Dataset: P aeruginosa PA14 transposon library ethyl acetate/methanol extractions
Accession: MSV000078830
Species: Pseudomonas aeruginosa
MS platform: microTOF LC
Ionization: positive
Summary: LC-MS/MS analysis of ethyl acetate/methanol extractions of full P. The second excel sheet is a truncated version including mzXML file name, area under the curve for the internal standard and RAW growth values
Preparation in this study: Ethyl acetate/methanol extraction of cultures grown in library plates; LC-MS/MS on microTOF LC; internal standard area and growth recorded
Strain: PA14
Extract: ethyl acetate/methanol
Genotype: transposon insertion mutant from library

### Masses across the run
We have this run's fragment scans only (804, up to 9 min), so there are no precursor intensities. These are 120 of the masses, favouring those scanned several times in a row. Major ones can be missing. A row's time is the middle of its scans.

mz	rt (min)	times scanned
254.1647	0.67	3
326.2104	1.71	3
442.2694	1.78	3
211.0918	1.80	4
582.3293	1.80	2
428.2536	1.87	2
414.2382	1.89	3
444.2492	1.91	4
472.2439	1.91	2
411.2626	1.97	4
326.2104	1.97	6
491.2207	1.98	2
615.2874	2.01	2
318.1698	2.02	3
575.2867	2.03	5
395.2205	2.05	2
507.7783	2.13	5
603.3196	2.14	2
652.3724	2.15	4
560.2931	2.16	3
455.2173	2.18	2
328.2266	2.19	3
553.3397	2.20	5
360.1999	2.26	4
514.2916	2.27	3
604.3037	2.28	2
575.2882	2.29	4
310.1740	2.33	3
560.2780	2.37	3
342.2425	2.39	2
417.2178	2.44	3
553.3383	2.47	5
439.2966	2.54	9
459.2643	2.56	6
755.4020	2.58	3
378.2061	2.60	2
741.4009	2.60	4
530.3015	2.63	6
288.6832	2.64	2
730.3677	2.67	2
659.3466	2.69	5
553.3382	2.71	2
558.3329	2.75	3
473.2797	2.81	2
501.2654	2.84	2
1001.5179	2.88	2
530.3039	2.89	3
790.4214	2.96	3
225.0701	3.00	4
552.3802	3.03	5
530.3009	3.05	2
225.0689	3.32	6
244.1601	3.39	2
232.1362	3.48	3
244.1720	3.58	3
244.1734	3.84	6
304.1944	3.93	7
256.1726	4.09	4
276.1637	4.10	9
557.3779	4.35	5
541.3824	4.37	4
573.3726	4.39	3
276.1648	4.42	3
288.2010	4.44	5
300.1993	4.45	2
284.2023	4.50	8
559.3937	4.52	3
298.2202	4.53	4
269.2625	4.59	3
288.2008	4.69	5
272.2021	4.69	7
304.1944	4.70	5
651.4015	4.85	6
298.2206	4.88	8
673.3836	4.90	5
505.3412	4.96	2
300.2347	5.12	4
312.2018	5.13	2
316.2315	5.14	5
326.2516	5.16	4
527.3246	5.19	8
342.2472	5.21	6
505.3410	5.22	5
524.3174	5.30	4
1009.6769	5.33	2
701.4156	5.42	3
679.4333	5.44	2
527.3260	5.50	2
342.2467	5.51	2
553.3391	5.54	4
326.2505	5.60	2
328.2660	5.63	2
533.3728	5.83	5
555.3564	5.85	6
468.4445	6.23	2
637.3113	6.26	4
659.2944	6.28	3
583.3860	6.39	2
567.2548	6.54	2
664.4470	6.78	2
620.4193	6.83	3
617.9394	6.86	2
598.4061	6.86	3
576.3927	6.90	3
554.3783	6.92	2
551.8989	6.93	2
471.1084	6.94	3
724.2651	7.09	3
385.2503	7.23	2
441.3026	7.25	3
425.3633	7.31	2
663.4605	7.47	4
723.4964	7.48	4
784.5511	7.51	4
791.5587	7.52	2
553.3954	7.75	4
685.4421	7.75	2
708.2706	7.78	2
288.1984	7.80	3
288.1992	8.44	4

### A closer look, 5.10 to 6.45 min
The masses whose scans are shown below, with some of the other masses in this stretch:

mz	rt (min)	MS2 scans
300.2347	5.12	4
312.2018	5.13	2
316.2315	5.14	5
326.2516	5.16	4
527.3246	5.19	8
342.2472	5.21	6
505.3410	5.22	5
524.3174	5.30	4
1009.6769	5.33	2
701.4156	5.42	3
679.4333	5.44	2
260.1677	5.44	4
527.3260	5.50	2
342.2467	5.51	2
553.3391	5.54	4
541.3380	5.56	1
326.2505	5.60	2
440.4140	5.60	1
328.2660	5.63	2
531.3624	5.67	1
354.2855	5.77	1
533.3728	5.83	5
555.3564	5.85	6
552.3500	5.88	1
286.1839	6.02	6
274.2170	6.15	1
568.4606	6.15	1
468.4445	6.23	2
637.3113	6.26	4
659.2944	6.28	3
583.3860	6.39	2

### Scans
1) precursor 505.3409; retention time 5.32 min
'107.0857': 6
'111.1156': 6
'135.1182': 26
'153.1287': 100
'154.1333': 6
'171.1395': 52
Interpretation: Likely Rha-C10-C10, CCCCCCCC(CC(=O)O)OC(=O)CC(CCCCCCC)OC1OC(C)C(O)C(O)C1O or a close isomer (C26H48O9, [M+H]+). (p = 0.79). Class: Fatty Acyls.
Peaks:
m/z 171.1395 C10H19O2+
m/z 153.1287 C10H17O+
m/z 135.1182 C10H15+
m/z 111.1156 C8H15+
m/z 107.0857 C8H11+

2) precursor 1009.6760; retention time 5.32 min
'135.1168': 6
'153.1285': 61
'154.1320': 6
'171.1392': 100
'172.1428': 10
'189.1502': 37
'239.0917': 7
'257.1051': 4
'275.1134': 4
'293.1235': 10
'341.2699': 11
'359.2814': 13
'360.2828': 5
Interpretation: [2M+H]+ of C26H48O9; a weak lead is Rha-C10-C10, CCCCCCCC(CC(=O)O)OC(=O)CC(CCCCCCC)OC1OC(C)C(O)C(O)C1O or something close to it. (p = 0.61). Class: Fatty Acyls. Another ion of the same compound would help confirm this.
Peaks:
m/z 359.2814 C20H39O5+
m/z 341.2699 C20H37O4+
m/z 293.1235 C12H21O8+
m/z 275.1134 C12H19O7+
m/z 239.0917 C12H15O5+
m/z 189.1502 C10H21O3+
m/z 171.1392 C10H19O2+
m/z 153.1285 C10H17O+
m/z 135.1168 C10H15+

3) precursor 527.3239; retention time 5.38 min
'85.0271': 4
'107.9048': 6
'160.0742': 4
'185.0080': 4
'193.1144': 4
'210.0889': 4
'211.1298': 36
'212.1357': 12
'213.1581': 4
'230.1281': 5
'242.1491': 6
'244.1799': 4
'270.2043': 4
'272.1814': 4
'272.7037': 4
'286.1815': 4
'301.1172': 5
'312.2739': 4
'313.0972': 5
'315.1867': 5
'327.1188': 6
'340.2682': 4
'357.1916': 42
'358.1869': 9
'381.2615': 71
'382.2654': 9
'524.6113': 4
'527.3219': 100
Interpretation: Elutes with scan 1, and the two masses fit one molecule, C26H48O9, as [M+H]+ there and [M+Na]+ here. [M+Na]+ of C26H48O9; a weak lead is Rha-C10-C10, CCCCCCCC(CC(=O)O)OC(=O)CC(CCCCCCC)OC1OC(C)C(O)C(O)C1O or something close to it. (p = 0.52).
Peaks:
m/z 527.3219 C26H48NaO9+ (precursor)
m/z 381.2615 C20H38NaO5+
m/z 211.1298 C10H20NaO3+
m/z 185.0080 C7H5O6+

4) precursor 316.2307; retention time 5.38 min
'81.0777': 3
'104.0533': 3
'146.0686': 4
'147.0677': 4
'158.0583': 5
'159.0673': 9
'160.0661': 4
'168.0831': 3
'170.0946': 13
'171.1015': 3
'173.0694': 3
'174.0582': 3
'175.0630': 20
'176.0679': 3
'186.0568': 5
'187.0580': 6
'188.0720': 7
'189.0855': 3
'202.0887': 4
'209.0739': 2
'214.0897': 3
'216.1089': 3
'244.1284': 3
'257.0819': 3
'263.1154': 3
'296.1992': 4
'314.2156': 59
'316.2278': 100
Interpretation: Ion formula probably C20H30NO2+. This scan alone may not settle the call.

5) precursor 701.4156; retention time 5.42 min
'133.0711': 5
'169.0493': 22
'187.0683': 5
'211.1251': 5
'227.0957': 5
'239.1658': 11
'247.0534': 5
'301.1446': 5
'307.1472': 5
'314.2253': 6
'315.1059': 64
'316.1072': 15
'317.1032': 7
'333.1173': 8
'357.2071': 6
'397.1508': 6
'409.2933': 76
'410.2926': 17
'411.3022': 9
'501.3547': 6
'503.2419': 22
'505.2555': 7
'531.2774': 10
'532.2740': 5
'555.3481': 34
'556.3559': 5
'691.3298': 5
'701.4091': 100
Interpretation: [M+Na]+ of C34H62O13; a weak lead is CCCCCCCCCC(CC(=O)O)OC(=O)CC(CCCCCCC)OC1OC(C)C(O)C(O)C1OC1OC(C)C(O)C(O)C1O or something close to it. (p = 0.52).
Chance of each structure for C34H62O13 [M+Na]+:
CCCCCCCCCC(CC(=O)O)OC(=O)CC(CCCCCCC)OC1OC(C)C(O)C(O)C1OC1OC(C)C(O)C(O)C1O, p=0.38
other, p=0.62
Peaks:
m/z 701.4091 C34H62NaO13+ (precursor)
m/z 555.3481 C28H52NaO9+
m/z 503.2419 C22H40NaO11+
m/z 397.1508 C17H26NaO9+
m/z 239.1658 C14H23O3+
m/z 169.0493 C8H9O4+

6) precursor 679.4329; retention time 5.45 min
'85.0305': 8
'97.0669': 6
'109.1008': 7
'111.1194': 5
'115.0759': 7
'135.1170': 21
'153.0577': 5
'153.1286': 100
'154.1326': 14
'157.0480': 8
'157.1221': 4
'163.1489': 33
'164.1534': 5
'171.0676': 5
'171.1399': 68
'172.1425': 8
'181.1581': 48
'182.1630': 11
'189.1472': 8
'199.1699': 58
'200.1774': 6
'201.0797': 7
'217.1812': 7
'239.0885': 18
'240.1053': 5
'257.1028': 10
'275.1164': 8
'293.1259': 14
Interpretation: Comes out with scan 5, and together they fit one molecule, C34H62O13, as [M+Na]+ there and [M+H]+ here. From this scan alone: [M+H]+ of C34H62O13; a weak lead is CCCCCCCCCC(CC(=O)OC(CCCCCCC)CC(=O)O)OC1OC(C)C(O)C(O)C1OC1OC(C)C(O)C(O)C1O or something close to it. (p = 0.52). Class: Fatty Acyls.
Chance of each structure for C34H62O13 [M+H]+:
CCCCCCCCCC(CC(=O)OC(CCCCCCC)CC(=O)O)OC1OC(C)C(O)C(O)C1OC1OC(C)C(O)C(O)C1O, p=0.18
CCCCCCCCCC(CC(=O)O)OC(=O)CC(CCCCCCC)OC1OC(C)C(O)C(O)C1OC1OC(C)C(O)C(O)C1O, p=0.14
other, p=0.68
Peaks:
m/z 293.1259 C12H21O8+
m/z 257.1028 C12H17O6+
m/z 239.0885 C12H15O5+
m/z 217.1812 C12H25O3+
m/z 199.1699 C12H23O2+
m/z 189.1472 C10H21O3+
m/z 181.1581 C12H21O+
m/z 171.1399 C10H19O2+
m/z 163.1489 C12H19+
m/z 157.1221 C9H17O2+
m/z 157.0480 C7H9O4+
m/z 153.1286 C10H17O+
m/z 135.1170 C10H15+
m/z 115.0759 C6H11O2+
m/z 109.1008 C8H13+

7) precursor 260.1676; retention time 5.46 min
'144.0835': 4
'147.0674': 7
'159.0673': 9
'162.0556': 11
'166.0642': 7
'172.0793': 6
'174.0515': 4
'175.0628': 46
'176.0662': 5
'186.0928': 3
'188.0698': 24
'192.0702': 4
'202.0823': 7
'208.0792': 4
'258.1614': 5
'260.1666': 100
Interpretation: Likely calcium adduct ion: CaC15H26N+. (p = 0.53)

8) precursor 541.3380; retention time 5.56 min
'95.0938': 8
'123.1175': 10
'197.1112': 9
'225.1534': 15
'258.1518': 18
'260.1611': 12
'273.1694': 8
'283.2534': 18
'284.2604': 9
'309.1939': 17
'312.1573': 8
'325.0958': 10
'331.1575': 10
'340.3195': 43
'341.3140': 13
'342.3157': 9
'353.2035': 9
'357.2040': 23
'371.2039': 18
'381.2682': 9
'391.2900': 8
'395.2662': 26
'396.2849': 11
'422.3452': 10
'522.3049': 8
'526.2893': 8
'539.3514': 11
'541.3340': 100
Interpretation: Composition C27H50NaO9+; not identified further. This scan alone may not settle the call.

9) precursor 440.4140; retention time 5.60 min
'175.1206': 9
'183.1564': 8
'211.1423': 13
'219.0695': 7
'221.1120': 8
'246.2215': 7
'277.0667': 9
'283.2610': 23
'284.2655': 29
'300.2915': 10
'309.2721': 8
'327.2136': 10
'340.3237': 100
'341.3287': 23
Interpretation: Ion C27H54NO3+, likely [M+H]+ of C27H53NO3; structure open. (p = 0.84).
Chance of each structure for C27H53NO3 [M+H]+:
CCCCCCCCCCCCCCCC(=O)OCCN1C(C)(C)CC(O)CC1(C)C (in silico), p=0.22
other, p=0.78
Peaks:
m/z 340.3237 C21H42NO2+
m/z 300.2915 C18H38NO2+
m/z 283.2610 C18H35O2+

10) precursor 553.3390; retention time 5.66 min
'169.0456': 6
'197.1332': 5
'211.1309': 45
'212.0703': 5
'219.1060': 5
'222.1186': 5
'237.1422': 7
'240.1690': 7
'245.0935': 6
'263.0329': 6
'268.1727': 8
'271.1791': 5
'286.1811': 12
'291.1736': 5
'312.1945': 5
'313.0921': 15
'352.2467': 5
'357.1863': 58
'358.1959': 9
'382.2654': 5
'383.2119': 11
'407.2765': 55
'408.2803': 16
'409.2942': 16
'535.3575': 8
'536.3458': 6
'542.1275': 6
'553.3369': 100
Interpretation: Ion C28H50NaO9+, likely [M+Na]+ of C28H50O9; structure open. (p = 0.90). Class: Fatty Acyls. This scan alone may not settle the call.
Chance of each structure for C28H50O9 [M+Na]+:
CCCCCCC=CCC(CC(=O)OC(CCCCCCC)CC(=O)O)OC1OC(C)C(O)C(O)C1O, p=0.16
CCCCCCCC=CC(CC(=O)O)OC(=O)CC(CCCCCCC)OC1OC(C)C(O)C(O)C1O (in silico), p=0.05
other, p=0.79
Peaks:
m/z 553.3369 C28H50NaO9+ (precursor)
m/z 407.2765 C22H40NaO5+
m/z 357.1863 C16H30NaO7+
m/z 313.0921 C12H18NaO8+
m/z 197.1332 C15H17+
m/z 169.0456 C6H10NaO4+

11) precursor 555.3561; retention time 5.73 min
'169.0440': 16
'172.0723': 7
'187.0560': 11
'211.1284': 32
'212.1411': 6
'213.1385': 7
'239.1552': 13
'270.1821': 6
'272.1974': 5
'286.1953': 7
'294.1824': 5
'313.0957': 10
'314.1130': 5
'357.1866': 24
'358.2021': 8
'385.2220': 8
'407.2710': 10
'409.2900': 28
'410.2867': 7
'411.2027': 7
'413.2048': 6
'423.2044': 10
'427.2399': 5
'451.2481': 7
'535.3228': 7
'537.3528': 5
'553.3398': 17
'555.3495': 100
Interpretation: Ion C28H52NaO9+, likely [M+Na]+ of C28H52O9; structure open. This scan alone may not settle the call. (p = 0.79).
Chance of each structure for C28H52O9 [M+Na]+:
CCCCCCCCCC(CC(=O)O)OC(=O)CC(CCCCCCC)OC1OC(C)C(O)C(O)C1O, p=0.30
CCCCCCCCCC(CC(=O)OC(CCCCCCC)CC(=O)O)OC1OC(C)C(O)C(O)C1O, p=0.10
other, p=0.60
Peaks:
m/z 555.3495 C28H52NaO9+ (precursor)
m/z 411.2027 C19H32NaO8+
m/z 409.2900 C22H42NaO5+
m/z 211.1284 C10H20NaO3+

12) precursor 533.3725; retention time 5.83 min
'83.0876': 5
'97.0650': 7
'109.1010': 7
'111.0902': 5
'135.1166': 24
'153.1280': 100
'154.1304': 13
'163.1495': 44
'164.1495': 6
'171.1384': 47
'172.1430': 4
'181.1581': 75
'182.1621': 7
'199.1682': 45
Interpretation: Appears at about the same time as scan 11, and together they fit one molecule, C28H52O9, as [M+Na]+ there and [M+H]+ here. [M+H]+ of C28H52O9; a weak lead is CCCCCCCCCC(CC(=O)OC(CCCCCCC)CC(=O)O)OC1OC(C)C(O)C(O)C1O or something close to it. (p = 0.52).
Chance of each structure for C28H52O9 [M+H]+:
CCCCCCCCCC(CC(=O)OC(CCCCCCC)CC(=O)O)OC1OC(C)C(O)C(O)C1O, p=0.26
CCCCCCCCCC(CC(=O)O)OC(=O)CC(CCCCCCC)OC1OC(C)C(O)C(O)C1O, p=0.18
other, p=0.56
Peaks:
m/z 199.1682 C12H23O2+
m/z 181.1581 C12H21O+
m/z 171.1384 C10H19O2+
m/z 163.1495 C12H19+
m/z 153.1280 C10H17O+
m/z 135.1166 C10H15+
m/z 109.1010 C8H13+
m/z 97.0650 C6H9O+

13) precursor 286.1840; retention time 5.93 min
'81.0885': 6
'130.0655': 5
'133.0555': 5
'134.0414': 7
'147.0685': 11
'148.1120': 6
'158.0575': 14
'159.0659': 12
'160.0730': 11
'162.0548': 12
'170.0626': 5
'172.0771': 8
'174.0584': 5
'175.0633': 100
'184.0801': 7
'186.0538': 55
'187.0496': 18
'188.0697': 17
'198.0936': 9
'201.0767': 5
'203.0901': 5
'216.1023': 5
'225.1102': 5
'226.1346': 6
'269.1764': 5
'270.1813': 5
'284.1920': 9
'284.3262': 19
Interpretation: Ion formula probably C18H24NO2+. This scan alone may not settle the call. (p = 0.75).
Chance of each structure for C18H23NO2 [M+H]+:
1-hydroxy-2-(non-1-en-1-yl)quinolin-4-one, CCCCCCCC=Cc1cc(=O)c2ccccc2n1O, p=0.22
CCCCCCCC=Cc1[nH]c2ccccc2c(=O)c1O (in silico), p=0.09
other, p=0.69
Peaks:
m/z 216.1023 C13H14NO2+ loss of C5H10
m/z 198.0936 C13H12NO+ loss of C5H12O
m/z 188.0697 C11H10NO2+ loss of C7H14
m/z 186.0538 C11H8NO2+
m/z 172.0771 C11H10NO+
m/z 162.0548 C9H8NO2+
m/z 148.1120 C10H14N+
m/z 130.0655 C9H8N+

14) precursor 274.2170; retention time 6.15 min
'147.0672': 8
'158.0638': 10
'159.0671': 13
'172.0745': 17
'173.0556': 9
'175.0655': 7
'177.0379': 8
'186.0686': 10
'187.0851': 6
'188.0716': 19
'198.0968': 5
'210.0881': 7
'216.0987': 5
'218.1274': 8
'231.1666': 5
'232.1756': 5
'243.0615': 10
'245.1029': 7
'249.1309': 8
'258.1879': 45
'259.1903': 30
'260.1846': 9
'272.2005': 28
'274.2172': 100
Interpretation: Ion formula probably C18H28NO+. This scan alone may not settle the call.

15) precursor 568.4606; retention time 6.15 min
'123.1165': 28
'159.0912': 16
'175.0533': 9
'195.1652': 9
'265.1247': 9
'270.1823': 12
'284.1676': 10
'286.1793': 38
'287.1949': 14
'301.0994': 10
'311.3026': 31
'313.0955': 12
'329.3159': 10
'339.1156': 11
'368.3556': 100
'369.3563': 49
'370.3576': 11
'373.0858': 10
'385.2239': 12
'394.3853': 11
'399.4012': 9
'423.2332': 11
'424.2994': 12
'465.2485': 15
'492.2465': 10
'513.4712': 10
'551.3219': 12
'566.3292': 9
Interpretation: Ion C33H62NO6+, likely [M+H]+ of C33H61NO6; structure open. This scan alone may not settle the call. (p = 0.73).
Chance of each structure for C33H61NO6 [M+H]+:
CCCCCCCCCCCCCCCCCC(=O)OCCN1C(C)(C)CC(OC(=O)CCC(=O)O)CC1(C)C (in silico), p=0.15
other, p=0.85
Peaks:
m/z 399.4012 C29H51+
m/z 368.3556 C23H46NO2+
m/z 286.1793 C18H24NO2+
m/z 284.1676 C18H22NO2+
m/z 123.1165 C9H15+

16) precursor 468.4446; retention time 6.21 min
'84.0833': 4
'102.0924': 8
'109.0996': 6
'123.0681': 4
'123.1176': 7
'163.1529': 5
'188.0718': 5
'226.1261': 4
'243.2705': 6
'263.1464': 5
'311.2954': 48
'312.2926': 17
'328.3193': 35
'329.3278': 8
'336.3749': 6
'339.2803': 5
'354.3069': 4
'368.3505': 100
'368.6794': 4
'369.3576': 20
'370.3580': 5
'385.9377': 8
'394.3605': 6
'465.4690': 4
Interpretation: [M+H]+ of C29H57NO3; a weak lead is CCCCCCCCCCCCCCCCCC(=O)OCCN1C(C)(C)CC(O)CC1(C)C or something close to it. (p = 0.60). Class: Fatty Acyls.
Peaks:
m/z 368.3505 C23H46NO2+
m/z 328.3193 C20H42NO2+
m/z 312.2926 C19H38NO2+
m/z 311.2954 C20H39O2+
m/z 243.2705 C16H35O+
m/z 123.1176 C9H15+
m/z 109.0996 C8H13+
m/z 102.0924 C5H12NO+

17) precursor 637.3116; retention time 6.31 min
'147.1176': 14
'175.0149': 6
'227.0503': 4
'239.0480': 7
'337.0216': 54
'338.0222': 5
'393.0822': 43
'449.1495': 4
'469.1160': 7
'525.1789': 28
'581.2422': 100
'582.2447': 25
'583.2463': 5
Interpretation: Ion formula probably C33H51O8P2+. (p = 0.58).
Chance of each structure for C33H50O8P2 [M+H]+:
CC(C)(C)c1ccc(OP2(=O)OCC3(CO2)COP(=O)(Oc2ccc(C(C)(C)C)cc2C(C)(C)C)OC3)c(C(C)(C)C)c1, p=0.47
other, p=0.53
Peaks:
m/z 581.2422 C29H43O8P2+ loss of C4H8
m/z 525.1789 C25H35O8P2+
m/z 469.1160 C21H27O8P2+
m/z 449.1495 C19H31O8P2+
m/z 393.0822 C15H23O8P2+
m/z 175.0149 C6H8O4P+
m/z 147.1176 C11H15+

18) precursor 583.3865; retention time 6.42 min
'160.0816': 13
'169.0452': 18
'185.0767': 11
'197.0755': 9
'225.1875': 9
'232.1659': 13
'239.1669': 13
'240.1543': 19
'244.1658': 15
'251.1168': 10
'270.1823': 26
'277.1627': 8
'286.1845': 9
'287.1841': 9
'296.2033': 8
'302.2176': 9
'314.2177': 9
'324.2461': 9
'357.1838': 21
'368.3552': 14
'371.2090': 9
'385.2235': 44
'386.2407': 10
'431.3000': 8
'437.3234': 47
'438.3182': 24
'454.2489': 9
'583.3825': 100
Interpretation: Ion C30H56NaO9+, likely [M+Na]+ of C30H56O9; structure open. This scan alone may not settle the call. (p = 0.81).
Chance of each structure for C30H56O9 [M+Na]+:
CCCCCCCCCC(CC(=O)O)OC(=O)CC(CCCCCCCCC)OC1OC(C)C(O)C(O)C1O, p=0.40
other, p=0.60
Peaks:
m/z 583.3825 C30H56NaO9+ (precursor)
m/z 437.3234 C24H46NaO5+
m/z 371.2090 C19H31O7+
m/z 277.1627 C13H25O6+
m/z 239.1669 C14H23O3+
m/z 225.1875 C14H25O2+
m/z 185.0767 C7H14NaO4+
m/z 169.0452 C6H10NaO4+

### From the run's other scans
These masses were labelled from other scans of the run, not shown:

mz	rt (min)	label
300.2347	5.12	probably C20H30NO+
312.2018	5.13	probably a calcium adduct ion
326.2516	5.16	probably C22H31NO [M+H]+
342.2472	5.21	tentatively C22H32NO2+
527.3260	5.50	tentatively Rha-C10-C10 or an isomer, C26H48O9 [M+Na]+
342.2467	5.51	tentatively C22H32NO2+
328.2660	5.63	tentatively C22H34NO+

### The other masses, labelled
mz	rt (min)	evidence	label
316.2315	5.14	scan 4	tentatively C20H30NO2+
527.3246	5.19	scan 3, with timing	probably [M+Na]+ of the molecule that gives 505.3410 (likely Rha-C10-C10 or an isomer)
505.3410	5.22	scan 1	likely Rha-C10-C10 or an isomer, C26H48O9 [M+H]+
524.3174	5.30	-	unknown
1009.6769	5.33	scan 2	tentatively Rha-C10-C10 or an isomer, C26H48O9 [2M+H]+
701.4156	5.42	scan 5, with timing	tentatively CCCCCCCCCC(CC(=O)O)OC(=O)CC(CCCCCCC)OC1OC(C)C(O)C(O)C1OC1OC(C)C(O)C(O)C1O or an isomer, C34H62O13 [M+Na]+, though it may just be [M+Na]+ of the molecule that gives 679.4333 (C34H62O13)
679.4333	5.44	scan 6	tentatively CCCCCCCCCC(CC(=O)OC(CCCCCCC)CC(=O)O)OC1OC(C)C(O)C(O)C1OC1OC(C)C(O)C(O)C1O or an isomer, C34H62O13 [M+H]+
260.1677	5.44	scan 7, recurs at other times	probably a calcium adduct ion (perhaps background, or a peak's tail)
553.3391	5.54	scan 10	probably C28H50O9 [M+Na]+
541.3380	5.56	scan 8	probably C27H50NaO9+
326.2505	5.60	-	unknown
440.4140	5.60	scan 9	probably C27H53NO3 [M+H]+
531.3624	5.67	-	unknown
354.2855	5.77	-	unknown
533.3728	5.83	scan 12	tentatively CCCCCCCCCC(CC(=O)OC(CCCCCCC)CC(=O)O)OC1OC(C)C(O)C(O)C1O or an isomer, C28H52O9 [M+H]+
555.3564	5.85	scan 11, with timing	probably [M+Na]+ of the molecule that gives 533.3728 (C28H52O9)
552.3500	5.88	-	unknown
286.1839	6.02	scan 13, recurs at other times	tentatively C18H24NO2+ (perhaps background, or a peak's tail)
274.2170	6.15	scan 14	tentatively C18H28NO+
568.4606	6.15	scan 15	probably C33H61NO6 [M+H]+
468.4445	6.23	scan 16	tentatively CCCCCCCCCCCCCCCCCC(=O)OCCN1C(C)(C)CC(O)CC1(C)C or an isomer, C29H57NO3 [M+H]+, usually a lab contaminant
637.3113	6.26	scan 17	tentatively C33H51O8P2+
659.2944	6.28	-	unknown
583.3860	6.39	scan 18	probably C30H56O9 [M+Na]+

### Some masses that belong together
- At 5.22 min, 2 masses probably come from one molecule, likely Rha-C10-C10 or an isomer (C26H48O9): 505.3410 [M+H]+ and 527.3246 [M+Na]+.
- At 5.83 min, 2 masses probably come from one molecule, tentatively CCCCCCCCCC(CC(=O)OC(CCCCCCC)CC(=O)O)OC1OC(C)C(O)C(O)C1O or an isomer (C28H52O9): 533.3728 [M+H]+ and 555.3564 [M+Na]+.